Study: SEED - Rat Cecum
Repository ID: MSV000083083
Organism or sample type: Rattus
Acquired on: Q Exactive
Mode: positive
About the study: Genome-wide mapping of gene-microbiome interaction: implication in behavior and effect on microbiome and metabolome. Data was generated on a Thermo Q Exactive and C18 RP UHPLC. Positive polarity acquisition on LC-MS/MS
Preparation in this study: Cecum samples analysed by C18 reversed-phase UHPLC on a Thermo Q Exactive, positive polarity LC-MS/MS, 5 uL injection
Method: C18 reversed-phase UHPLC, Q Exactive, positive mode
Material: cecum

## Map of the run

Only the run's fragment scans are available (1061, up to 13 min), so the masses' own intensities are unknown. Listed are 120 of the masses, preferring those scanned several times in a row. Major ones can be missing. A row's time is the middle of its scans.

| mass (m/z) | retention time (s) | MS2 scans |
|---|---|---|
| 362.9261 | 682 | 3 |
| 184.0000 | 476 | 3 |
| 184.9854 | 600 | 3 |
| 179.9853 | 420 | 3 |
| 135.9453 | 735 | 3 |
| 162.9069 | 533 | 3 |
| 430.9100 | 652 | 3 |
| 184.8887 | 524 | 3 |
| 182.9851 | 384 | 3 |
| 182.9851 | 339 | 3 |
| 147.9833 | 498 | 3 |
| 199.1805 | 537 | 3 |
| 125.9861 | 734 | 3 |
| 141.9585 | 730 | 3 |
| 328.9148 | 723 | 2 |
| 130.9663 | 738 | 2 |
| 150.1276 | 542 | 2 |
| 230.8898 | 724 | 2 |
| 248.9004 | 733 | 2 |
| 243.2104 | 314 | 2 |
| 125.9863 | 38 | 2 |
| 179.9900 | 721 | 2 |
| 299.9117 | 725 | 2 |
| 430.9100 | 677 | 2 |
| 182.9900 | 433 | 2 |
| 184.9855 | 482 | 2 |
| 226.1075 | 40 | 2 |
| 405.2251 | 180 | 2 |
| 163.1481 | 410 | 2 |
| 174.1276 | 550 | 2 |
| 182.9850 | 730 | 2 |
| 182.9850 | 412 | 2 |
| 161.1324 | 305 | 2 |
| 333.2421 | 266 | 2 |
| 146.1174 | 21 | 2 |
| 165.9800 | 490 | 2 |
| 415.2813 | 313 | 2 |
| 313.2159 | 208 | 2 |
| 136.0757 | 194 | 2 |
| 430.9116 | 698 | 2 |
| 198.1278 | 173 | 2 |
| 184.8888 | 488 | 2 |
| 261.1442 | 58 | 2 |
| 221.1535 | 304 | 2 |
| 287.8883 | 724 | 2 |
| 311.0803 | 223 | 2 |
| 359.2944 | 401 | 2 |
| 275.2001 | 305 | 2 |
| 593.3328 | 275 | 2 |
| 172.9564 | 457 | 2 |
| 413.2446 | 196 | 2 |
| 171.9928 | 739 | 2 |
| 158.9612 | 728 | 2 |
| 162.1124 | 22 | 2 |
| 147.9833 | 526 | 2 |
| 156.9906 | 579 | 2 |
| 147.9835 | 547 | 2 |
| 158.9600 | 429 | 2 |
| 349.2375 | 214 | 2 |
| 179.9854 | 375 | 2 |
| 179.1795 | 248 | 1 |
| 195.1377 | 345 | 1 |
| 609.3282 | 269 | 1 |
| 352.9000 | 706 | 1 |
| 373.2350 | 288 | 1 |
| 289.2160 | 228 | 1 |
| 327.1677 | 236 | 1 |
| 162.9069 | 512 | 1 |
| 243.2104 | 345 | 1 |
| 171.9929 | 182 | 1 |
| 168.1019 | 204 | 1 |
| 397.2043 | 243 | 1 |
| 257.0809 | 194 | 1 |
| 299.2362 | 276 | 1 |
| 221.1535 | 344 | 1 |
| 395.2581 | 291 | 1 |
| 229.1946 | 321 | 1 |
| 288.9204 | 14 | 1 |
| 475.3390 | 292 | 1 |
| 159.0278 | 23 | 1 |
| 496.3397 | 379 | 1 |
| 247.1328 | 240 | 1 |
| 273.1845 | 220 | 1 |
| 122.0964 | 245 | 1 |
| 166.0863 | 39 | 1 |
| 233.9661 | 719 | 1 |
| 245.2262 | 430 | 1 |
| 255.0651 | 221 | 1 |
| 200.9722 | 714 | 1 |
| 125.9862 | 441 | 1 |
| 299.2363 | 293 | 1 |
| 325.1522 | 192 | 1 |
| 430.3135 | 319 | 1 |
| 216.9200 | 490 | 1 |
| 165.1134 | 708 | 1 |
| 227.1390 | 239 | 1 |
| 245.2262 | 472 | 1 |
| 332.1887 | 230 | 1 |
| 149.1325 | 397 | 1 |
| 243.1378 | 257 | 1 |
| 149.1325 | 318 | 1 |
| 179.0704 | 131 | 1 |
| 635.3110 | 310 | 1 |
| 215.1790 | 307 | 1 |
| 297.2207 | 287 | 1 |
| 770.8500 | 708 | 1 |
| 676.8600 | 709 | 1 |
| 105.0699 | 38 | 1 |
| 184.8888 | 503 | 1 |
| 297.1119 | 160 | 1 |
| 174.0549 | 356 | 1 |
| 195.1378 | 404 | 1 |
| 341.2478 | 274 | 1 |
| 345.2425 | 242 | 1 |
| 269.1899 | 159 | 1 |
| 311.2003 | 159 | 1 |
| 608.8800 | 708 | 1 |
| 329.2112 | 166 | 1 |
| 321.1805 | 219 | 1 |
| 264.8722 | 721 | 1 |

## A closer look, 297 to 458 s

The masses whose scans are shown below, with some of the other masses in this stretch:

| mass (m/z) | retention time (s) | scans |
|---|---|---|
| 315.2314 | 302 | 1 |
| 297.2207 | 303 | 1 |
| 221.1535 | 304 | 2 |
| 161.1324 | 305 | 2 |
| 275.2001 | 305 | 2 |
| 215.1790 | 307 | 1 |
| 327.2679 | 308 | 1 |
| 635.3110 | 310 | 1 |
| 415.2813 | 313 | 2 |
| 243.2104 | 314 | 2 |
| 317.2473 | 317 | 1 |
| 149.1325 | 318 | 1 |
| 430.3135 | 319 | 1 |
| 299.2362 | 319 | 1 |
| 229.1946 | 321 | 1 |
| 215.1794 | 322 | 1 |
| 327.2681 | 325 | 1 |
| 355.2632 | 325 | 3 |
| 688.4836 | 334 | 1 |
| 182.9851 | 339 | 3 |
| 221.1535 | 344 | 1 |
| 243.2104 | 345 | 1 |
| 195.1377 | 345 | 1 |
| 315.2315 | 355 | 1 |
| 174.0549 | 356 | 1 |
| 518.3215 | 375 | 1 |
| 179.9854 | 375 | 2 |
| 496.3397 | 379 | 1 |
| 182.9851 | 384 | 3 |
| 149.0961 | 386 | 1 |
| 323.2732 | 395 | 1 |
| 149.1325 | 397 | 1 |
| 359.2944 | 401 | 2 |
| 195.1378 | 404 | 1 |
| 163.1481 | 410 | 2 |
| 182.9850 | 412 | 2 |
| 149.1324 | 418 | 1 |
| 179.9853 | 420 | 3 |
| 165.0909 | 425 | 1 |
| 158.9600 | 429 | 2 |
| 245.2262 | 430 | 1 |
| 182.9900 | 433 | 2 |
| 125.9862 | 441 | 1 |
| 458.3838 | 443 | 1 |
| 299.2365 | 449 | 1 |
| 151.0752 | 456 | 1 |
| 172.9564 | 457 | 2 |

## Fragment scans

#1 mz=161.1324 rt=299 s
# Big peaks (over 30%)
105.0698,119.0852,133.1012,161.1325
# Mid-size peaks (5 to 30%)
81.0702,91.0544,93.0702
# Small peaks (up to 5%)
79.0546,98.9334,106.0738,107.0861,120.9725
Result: Ion formula C12H17+; adduct and structure open. (p = 0.99).
Peaks:
- 79.0546 = C6H7+ (C6H10 lost)
- 81.0702 = C6H9+ (C6H8 lost)
- 91.0544 = C7H7+ (C5H10 lost)
- 93.0702 = C7H9+ (C5H8 lost)
- 105.0698 = C8H9+ (C4H8 lost)
- 107.0861 = C8H11+ (C4H6 lost)
- 119.0852 = C9H11+ (C3H6 lost)
- 133.1012 = C10H13+ (C2H4 lost)
- 161.1325 = C12H17+ (precursor)

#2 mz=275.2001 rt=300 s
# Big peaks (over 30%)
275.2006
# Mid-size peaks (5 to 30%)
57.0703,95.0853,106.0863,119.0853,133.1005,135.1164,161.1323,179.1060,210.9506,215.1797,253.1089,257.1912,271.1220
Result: Ion formula C18H27O2+; adduct and structure open. (p = 0.98).
Peaks:
- 57.0703 = C4H9+
- 95.0853 = C7H11+ (C11H16O2 lost)
- 119.0853 = C9H11+ (C9H16O2 lost)
- 133.1005 = C10H13+ (C8H14O2 lost)
- 135.1164 = C10H15+ (C8H12O2 lost)
- 161.1323 = C12H17+ (C6H10O2 lost)
- 179.1060 = C11H15O2+ (C7H12 lost)
- 215.1797 = C16H23+ (C2H4O2 lost)
- 275.2006 = C18H27O2+ (precursor)

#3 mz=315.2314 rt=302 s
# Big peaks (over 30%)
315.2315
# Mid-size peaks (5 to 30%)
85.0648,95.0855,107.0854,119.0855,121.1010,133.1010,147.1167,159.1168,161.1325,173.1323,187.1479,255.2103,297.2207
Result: Ion formula C21H31O2+; adduct and structure open. (p = 1.00). Likely class: Steroids and steroid derivatives.
Peaks:
- 85.0648 = C5H9O+
- 95.0855 = C7H11+
- 107.0854 = C8H11+
- 119.0855 = C9H11+ (C12H20O2 lost)
- 121.1010 = C9H13+ (C12H18O2 lost)
- 133.1010 = C10H13+ (C11H18O2 lost)
- 147.1167 = C11H15+ (C10H16O2 lost)
- 159.1168 = C12H15+ (C9H16O2 lost)
- 161.1325 = C12H17+ (C9H14O2 lost)
- 173.1323 = C13H17+ (C8H14O2 lost)
- 187.1479 = C14H19+ (C7H12O2 lost)
- 255.2103 = C19H27+ (C2H4O2 lost)
- 297.2207 = C21H29O+ (H2O lost)
- 315.2315 = C21H31O2+ (precursor)

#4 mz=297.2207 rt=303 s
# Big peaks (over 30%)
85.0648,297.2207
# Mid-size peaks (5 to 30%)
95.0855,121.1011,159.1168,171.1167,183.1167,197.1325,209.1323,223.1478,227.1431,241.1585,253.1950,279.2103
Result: Ion formula C21H29O+; adduct and structure open. (p = 0.96).
Peaks:
- 85.0648 = C5H9O+
- 95.0855 = C7H11+
- 121.1011 = C9H13+ (C12H16O lost)
- 159.1168 = C12H15+ (C9H14O lost)
- 171.1167 = C13H15+ (C8H14O lost)
- 183.1167 = C14H15+ (C7H14O lost)
- 197.1325 = C15H17+ (C6H12O lost)
- 209.1323 = C16H17+ (C5H12O lost)
- 223.1478 = C17H19+ (C4H10O lost)
- 227.1431 = C16H19O+ (C5H10 lost)
- 241.1585 = C17H21O+ (C4H8 lost)
- 253.1950 = C19H25+ (C2H4O lost)
- 279.2103 = C21H27+ (H2O lost)
- 297.2207 = C21H29O+ (precursor)

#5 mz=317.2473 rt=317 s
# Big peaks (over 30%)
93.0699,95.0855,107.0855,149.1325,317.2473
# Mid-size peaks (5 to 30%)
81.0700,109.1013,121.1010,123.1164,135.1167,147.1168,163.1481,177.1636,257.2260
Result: Ion formula C21H33O2+; adduct and structure open. (p = 1.00).
Peaks:
- 81.0700 = C6H9+
- 93.0699 = C7H9+
- 95.0855 = C7H11+
- 107.0855 = C8H11+
- 109.1013 = C8H13+
- 121.1010 = C9H13+ (C12H20O2 lost)
- 123.1164 = C9H15+ (C12H18O2 lost)
- 135.1167 = C10H15+ (C11H18O2 lost)
- 147.1168 = C11H15+ (C10H18O2 lost)
- 149.1325 = C11H17+ (C10H16O2 lost)
- 163.1481 = C12H19+ (C9H14O2 lost)
- 177.1636 = C13H21+ (C8H12O2 lost)
- 257.2260 = C19H29+ (C2H4O2 lost)
- 317.2473 = C21H33O2+ (precursor)

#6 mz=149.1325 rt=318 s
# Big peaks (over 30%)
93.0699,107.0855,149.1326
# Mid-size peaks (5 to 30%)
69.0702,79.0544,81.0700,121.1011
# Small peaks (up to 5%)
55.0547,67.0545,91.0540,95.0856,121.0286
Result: Ion formula C11H17+; adduct and structure open. (p = 1.00).
Peaks:
- 69.0702 = C5H9+ (C6H8 lost)
- 79.0544 = C6H7+ (C5H10 lost)
- 81.0700 = C6H9+ (C5H8 lost)
- 93.0699 = C7H9+ (C4H8 lost)
- 107.0855 = C8H11+ (C3H6 lost)
- 121.1011 = C9H13+ (C2H4 lost)
- 149.1326 = C11H17+ (precursor)

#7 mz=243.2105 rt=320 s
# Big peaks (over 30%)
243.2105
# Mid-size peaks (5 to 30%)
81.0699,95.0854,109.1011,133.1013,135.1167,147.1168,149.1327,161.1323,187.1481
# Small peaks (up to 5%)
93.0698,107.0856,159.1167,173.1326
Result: Ion formula C18H27+; adduct and structure open. (p = 1.00).
Peaks:
- 81.0699 = C6H9+ (C12H18 lost)
- 93.0698 = C7H9+ (C11H18 lost)
- 95.0854 = C7H11+ (C11H16 lost)
- 107.0856 = C8H11+ (C10H16 lost)
- 109.1011 = C8H13+ (C10H14 lost)
- 133.1013 = C10H13+ (C8H14 lost)
- 135.1167 = C10H15+ (C8H12 lost)
- 147.1168 = C11H15+ (C7H12 lost)
- 149.1327 = C11H17+ (C7H10 lost)
- 159.1167 = C12H15+ (C6H12 lost)
- 161.1323 = C12H17+ (C6H10 lost)
- 173.1326 = C13H17+ (C5H10 lost)
- 187.1481 = C14H19+ (C4H8 lost)
- 243.2105 = C18H27+ (precursor)

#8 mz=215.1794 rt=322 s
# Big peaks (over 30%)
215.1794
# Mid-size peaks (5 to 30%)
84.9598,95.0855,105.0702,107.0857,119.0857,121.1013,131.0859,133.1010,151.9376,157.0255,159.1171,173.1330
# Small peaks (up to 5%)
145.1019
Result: Ion formula C16H23+; adduct and structure open. (p = 1.00).
Peaks:
- 95.0855 = C7H11+ (C9H12 lost)
- 105.0702 = C8H9+ (C8H14 lost)
- 107.0857 = C8H11+ (C8H12 lost)
- 119.0857 = C9H11+ (C7H12 lost)
- 121.1013 = C9H13+ (C7H10 lost)
- 131.0859 = C10H11+ (C6H12 lost)
- 133.1010 = C10H13+ (C6H10 lost)
- 145.1019 = C11H13+ (C5H10 lost)
- 159.1171 = C12H15+ (C4H8 lost)
- 173.1330 = C13H17+ (C3H6 lost)
- 215.1794 = C16H23+ (precursor)

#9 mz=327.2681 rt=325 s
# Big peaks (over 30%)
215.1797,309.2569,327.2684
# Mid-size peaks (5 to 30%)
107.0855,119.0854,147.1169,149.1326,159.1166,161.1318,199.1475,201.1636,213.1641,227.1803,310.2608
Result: Ion formula C23H35O+; adduct and structure open. (p = 0.98). Likely class: Steroids and steroid derivatives.
Peaks:
- 107.0855 = C8H11+
- 119.0854 = C9H11+
- 147.1169 = C11H15+ (C12H20O lost)
- 149.1326 = C11H17+ (C12H18O lost)
- 159.1166 = C12H15+ (C11H20O lost)
- 161.1318 = C12H17+ (C11H18O lost)
- 199.1475 = C15H19+ (C8H16O lost)
- 201.1636 = C15H21+ (C8H14O lost)
- 213.1641 = C16H21+ (C7H14O lost)
- 215.1797 = C16H23+ (C7H12O lost)
- 227.1803 = C17H23+ (C6H12O lost)
- 309.2569 = C23H33+ (H2O lost)
- 327.2684 = C23H35O+ (precursor)
Possible structures (probability):
- C=C1C=CCC23CCC4C(CCC5CC(O)CCC54C)C2CCC13 as [M+H]+: 18%
- C#CC(C)C1CCC2C3CC=C4CC(O)CCC4(C)C3CCC12C as [M+H]+: 9%
- CC1CC(O)CC2CCC3=C4CCC5CCCCC5C4=CCC3C12 as [M+H]+: 5%
- C=C=CC(O)C1CCC2C3CCC4CC(O)CCC4(C)C3CCC12C as [M+H-H2O]+: 4%
- none of these: 64%

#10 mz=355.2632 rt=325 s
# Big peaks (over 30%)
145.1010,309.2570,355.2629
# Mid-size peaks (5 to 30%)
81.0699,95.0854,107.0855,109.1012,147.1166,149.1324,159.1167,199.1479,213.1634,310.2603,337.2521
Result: Ion formula C24H35O2+; adduct and structure open. (p = 1.00). Likely class: Steroids and steroid derivatives.
Peaks:
- 81.0699 = C6H9+
- 95.0854 = C7H11+
- 107.0855 = C8H11+
- 109.1012 = C8H13+
- 145.1010 = C11H13+
- 147.1166 = C11H15+
- 149.1324 = C11H17+
- 159.1167 = C12H15+ (C12H20O2 lost)
- 199.1479 = C15H19+ (C9H16O2 lost)
- 213.1634 = C16H21+ (C8H14O2 lost)
- 309.2570 = C23H33+ (CH2O2 lost)
- 337.2521 = C24H33O+ (H2O lost)
- 355.2629 = C24H35O2+ (precursor)

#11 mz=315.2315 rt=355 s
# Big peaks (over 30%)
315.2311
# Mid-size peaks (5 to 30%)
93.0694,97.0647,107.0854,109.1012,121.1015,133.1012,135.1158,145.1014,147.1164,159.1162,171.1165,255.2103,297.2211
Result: Ion formula C21H31O2+; adduct and structure open. (p = 1.00). Likely class: Steroids and steroid derivatives.
Peaks:
- 93.0694 = C7H9+
- 97.0647 = C6H9O+
- 107.0854 = C8H11+
- 109.1012 = C8H13+
- 121.1015 = C9H13+ (C12H18O2 lost)
- 133.1012 = C10H13+ (C11H18O2 lost)
- 135.1158 = C10H15+ (C11H16O2 lost)
- 145.1014 = C11H13+ (C10H18O2 lost)
- 147.1164 = C11H15+ (C10H16O2 lost)
- 159.1162 = C12H15+ (C9H16O2 lost)
- 171.1165 = C13H15+ (C8H16O2 lost)
- 255.2103 = C19H27+ (C2H4O2 lost)
- 297.2211 = C21H29O+ (H2O lost)
- 315.2311 = C21H31O2+ (precursor)

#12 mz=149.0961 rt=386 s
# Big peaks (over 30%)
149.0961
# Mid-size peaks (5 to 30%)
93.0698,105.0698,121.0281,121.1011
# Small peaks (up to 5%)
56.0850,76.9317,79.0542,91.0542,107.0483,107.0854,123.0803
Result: Likely formula C10H12O ([M+H]+, ion C10H13O+). (p = 0.71).
Peaks:
- 79.0542 = C6H7+ (C4H6O lost)
- 91.0542 = C7H7+ (C3H6O lost)
- 93.0698 = C7H9+ (C3H4O lost)
- 105.0698 = C8H9+ (C2H4O lost)
- 107.0483 = C7H7O+ (C3H6 lost)
- 107.0854 = C8H11+ (C2H2O lost)
- 121.1011 = C9H13+ (CO lost)
- 123.0803 = C8H11O+ (C2H2 lost)
- 149.0961 = C10H13O+ (precursor)
Possible structures for C10H12O [M+H]+ (probability):
- Mesitaldehyde, Cc1cc(C)c(C=O)c(C)c1: 11%
- Cuminaldehyde, CC(C)c1ccc(C=O)cc1: 3%
- 2,4,5-trimethylbenzaldehyde, Cc1cc(C)c(C=O)cc1C: 3%
- none of these: 83%

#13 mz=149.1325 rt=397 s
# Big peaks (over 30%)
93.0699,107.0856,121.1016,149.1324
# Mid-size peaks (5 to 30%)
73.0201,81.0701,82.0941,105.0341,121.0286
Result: Ion formula C11H17+; adduct and structure open. (p = 1.00).
Peaks:
- 81.0701 = C6H9+ (C5H8 lost)
- 93.0699 = C7H9+ (C4H8 lost)
- 107.0856 = C8H11+ (C3H6 lost)
- 121.1016 = C9H13+ (C2H4 lost)
- 149.1324 = C11H17+ (precursor)

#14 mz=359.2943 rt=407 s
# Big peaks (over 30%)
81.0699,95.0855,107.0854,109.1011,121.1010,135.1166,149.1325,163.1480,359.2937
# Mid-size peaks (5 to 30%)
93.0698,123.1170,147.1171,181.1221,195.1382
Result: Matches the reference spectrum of Lithocholic acid. Formula C24H40O3, ion [M+H-H2O]+, structure CC(CCC(=O)O)C1CCC2C3CCC4CC(O)CCC4(C)C3CCC12C.
Peaks:
- 81.0699 = C6H9+
- 93.0698 = C7H9+
- 95.0855 = C7H11+
- 107.0854 = C8H11+
- 109.1011 = C8H13+
- 121.1010 = C9H13+
- 123.1170 = C9H15+
- 135.1166 = C10H15+
- 147.1171 = C11H15+
- 149.1325 = C11H17+
- 163.1480 = C12H19+ (C12H20O2 lost)
- 181.1221 = C11H17O2+ (C13H22 lost)
- 195.1382 = C12H19O2+ (C12H20 lost)
- 359.2937 = C24H39O2+ (precursor)

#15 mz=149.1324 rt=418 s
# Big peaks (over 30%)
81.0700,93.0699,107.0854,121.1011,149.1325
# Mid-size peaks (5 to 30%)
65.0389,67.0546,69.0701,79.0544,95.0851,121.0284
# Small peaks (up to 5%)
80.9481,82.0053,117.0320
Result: Ion formula C11H17+; adduct and structure open. (p = 1.00).
Peaks:
- 65.0389 = C5H5+ (C6H12 lost)
- 67.0546 = C5H7+ (C6H10 lost)
- 69.0701 = C5H9+ (C6H8 lost)
- 79.0544 = C6H7+ (C5H10 lost)
- 81.0700 = C6H9+ (C5H8 lost)
- 93.0699 = C7H9+ (C4H8 lost)
- 95.0851 = C7H11+ (C4H6 lost)
- 107.0854 = C8H11+ (C3H6 lost)
- 121.1011 = C9H13+ (C2H4 lost)
- 149.1325 = C11H17+ (precursor)

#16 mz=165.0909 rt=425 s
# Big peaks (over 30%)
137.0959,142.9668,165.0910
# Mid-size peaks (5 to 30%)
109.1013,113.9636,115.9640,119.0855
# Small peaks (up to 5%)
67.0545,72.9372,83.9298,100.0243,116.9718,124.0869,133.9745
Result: Ion formula C10H13O2+; adduct and structure open.

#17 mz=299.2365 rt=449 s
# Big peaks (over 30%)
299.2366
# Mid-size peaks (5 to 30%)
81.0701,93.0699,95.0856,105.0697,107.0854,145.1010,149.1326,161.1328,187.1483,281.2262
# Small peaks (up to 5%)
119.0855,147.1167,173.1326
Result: Ion formula C21H31O+; adduct and structure open. (p = 1.00).
Peaks:
- 81.0701 = C6H9+
- 93.0699 = C7H9+
- 95.0856 = C7H11+
- 105.0697 = C8H9+ (C13H22O lost)
- 107.0854 = C8H11+ (C13H20O lost)
- 119.0855 = C9H11+ (C12H20O lost)
- 145.1010 = C11H13+ (C10H18O lost)
- 147.1167 = C11H15+ (C10H16O lost)
- 149.1326 = C11H17+ (C10H14O lost)
- 161.1328 = C12H17+ (C9H14O lost)
- 173.1326 = C13H17+ (C8H14O lost)
- 187.1483 = C14H19+ (C7H12O lost)
- 281.2262 = C21H29+ (H2O lost)
- 299.2366 = C21H31O+ (precursor)

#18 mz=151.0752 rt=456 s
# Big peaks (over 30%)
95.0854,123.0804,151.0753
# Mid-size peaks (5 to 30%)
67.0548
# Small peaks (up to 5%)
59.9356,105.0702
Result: Likely formula C9H10O2 ([M+H]+, ion C9H11O2+). (p = 0.71).
Peaks:
- 67.0548 = C5H7+ (C4H4O2 lost)
- 95.0854 = C7H11+ (C2O2 lost)
- 105.0702 = C8H9+ (CH2O2 lost)
- 123.0804 = C8H11O+ (CO lost)
- 151.0753 = C9H11O2+ (precursor)
Possible structures for C9H10O2 [M+H]+ (probability):
- 2-Ethyl-4-(2-furanyl)-2-propenal, CCC(C=O)=Cc1ccco1: 12%
- 2-methyl-3-(3-methylfuran-2-yl)prop-2-enal, CC(C=O)=Cc1occc1C: 6%
- none of these: 82%

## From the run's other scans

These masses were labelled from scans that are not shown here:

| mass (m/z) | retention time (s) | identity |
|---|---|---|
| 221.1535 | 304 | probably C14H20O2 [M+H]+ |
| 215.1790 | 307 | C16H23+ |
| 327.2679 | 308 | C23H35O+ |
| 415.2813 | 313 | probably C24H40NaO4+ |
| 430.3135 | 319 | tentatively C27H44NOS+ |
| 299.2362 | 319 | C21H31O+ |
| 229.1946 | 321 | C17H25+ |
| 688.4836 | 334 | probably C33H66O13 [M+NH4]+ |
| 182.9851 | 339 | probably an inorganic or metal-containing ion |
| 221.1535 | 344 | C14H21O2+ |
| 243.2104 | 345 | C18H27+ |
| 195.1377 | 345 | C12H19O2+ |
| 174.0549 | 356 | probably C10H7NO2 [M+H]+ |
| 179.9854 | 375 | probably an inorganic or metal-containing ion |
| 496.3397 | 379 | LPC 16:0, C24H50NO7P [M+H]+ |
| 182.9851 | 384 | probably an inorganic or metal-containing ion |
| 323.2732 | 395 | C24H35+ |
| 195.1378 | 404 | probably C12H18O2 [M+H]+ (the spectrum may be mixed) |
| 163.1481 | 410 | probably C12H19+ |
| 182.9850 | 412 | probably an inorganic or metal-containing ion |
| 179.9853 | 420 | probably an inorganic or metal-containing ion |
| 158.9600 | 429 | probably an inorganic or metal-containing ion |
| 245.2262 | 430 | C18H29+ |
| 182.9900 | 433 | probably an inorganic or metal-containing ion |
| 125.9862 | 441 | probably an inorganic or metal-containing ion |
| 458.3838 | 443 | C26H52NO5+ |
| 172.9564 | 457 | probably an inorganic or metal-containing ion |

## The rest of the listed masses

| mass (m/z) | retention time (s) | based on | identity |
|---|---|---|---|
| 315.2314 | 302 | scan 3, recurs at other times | C21H31O2+ (perhaps background, or a peak's tail) |
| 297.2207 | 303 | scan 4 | C21H29O+ |
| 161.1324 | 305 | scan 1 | C12H17+ |
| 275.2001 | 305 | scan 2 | C18H27O2+ |
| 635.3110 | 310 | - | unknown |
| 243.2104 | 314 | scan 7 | C18H27+ |
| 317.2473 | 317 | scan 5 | C21H33O2+ |
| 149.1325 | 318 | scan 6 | C11H17+ |
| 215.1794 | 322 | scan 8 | C16H23+ |
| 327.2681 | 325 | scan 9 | C23H35O+ |
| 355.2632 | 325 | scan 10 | C24H35O2+ |
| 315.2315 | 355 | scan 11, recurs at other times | C21H31O2+ (perhaps background, or a peak's tail) |
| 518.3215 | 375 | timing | probably [M+Na]+ of the molecule that gives 496.3397 (LPC 16:0) |
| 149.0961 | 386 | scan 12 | probably C10H12O [M+H]+ |
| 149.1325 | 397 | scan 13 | C11H17+ |
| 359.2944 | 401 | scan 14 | putatively Lithocholic acid, C24H40O3 [M+H-H2O]+ |
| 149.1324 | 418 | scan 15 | C11H17+ |
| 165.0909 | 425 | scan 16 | probably C10H13O2+ |
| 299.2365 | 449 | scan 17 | C21H31O+ |
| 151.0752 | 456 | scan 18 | probably C9H10O2 [M+H]+ |

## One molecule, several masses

- At 379 s, 2 masses probably come from one molecule, LPC 16:0 (C24H50NO7P): 496.3397 [M+H]+ and 518.3215 [M+Na]+.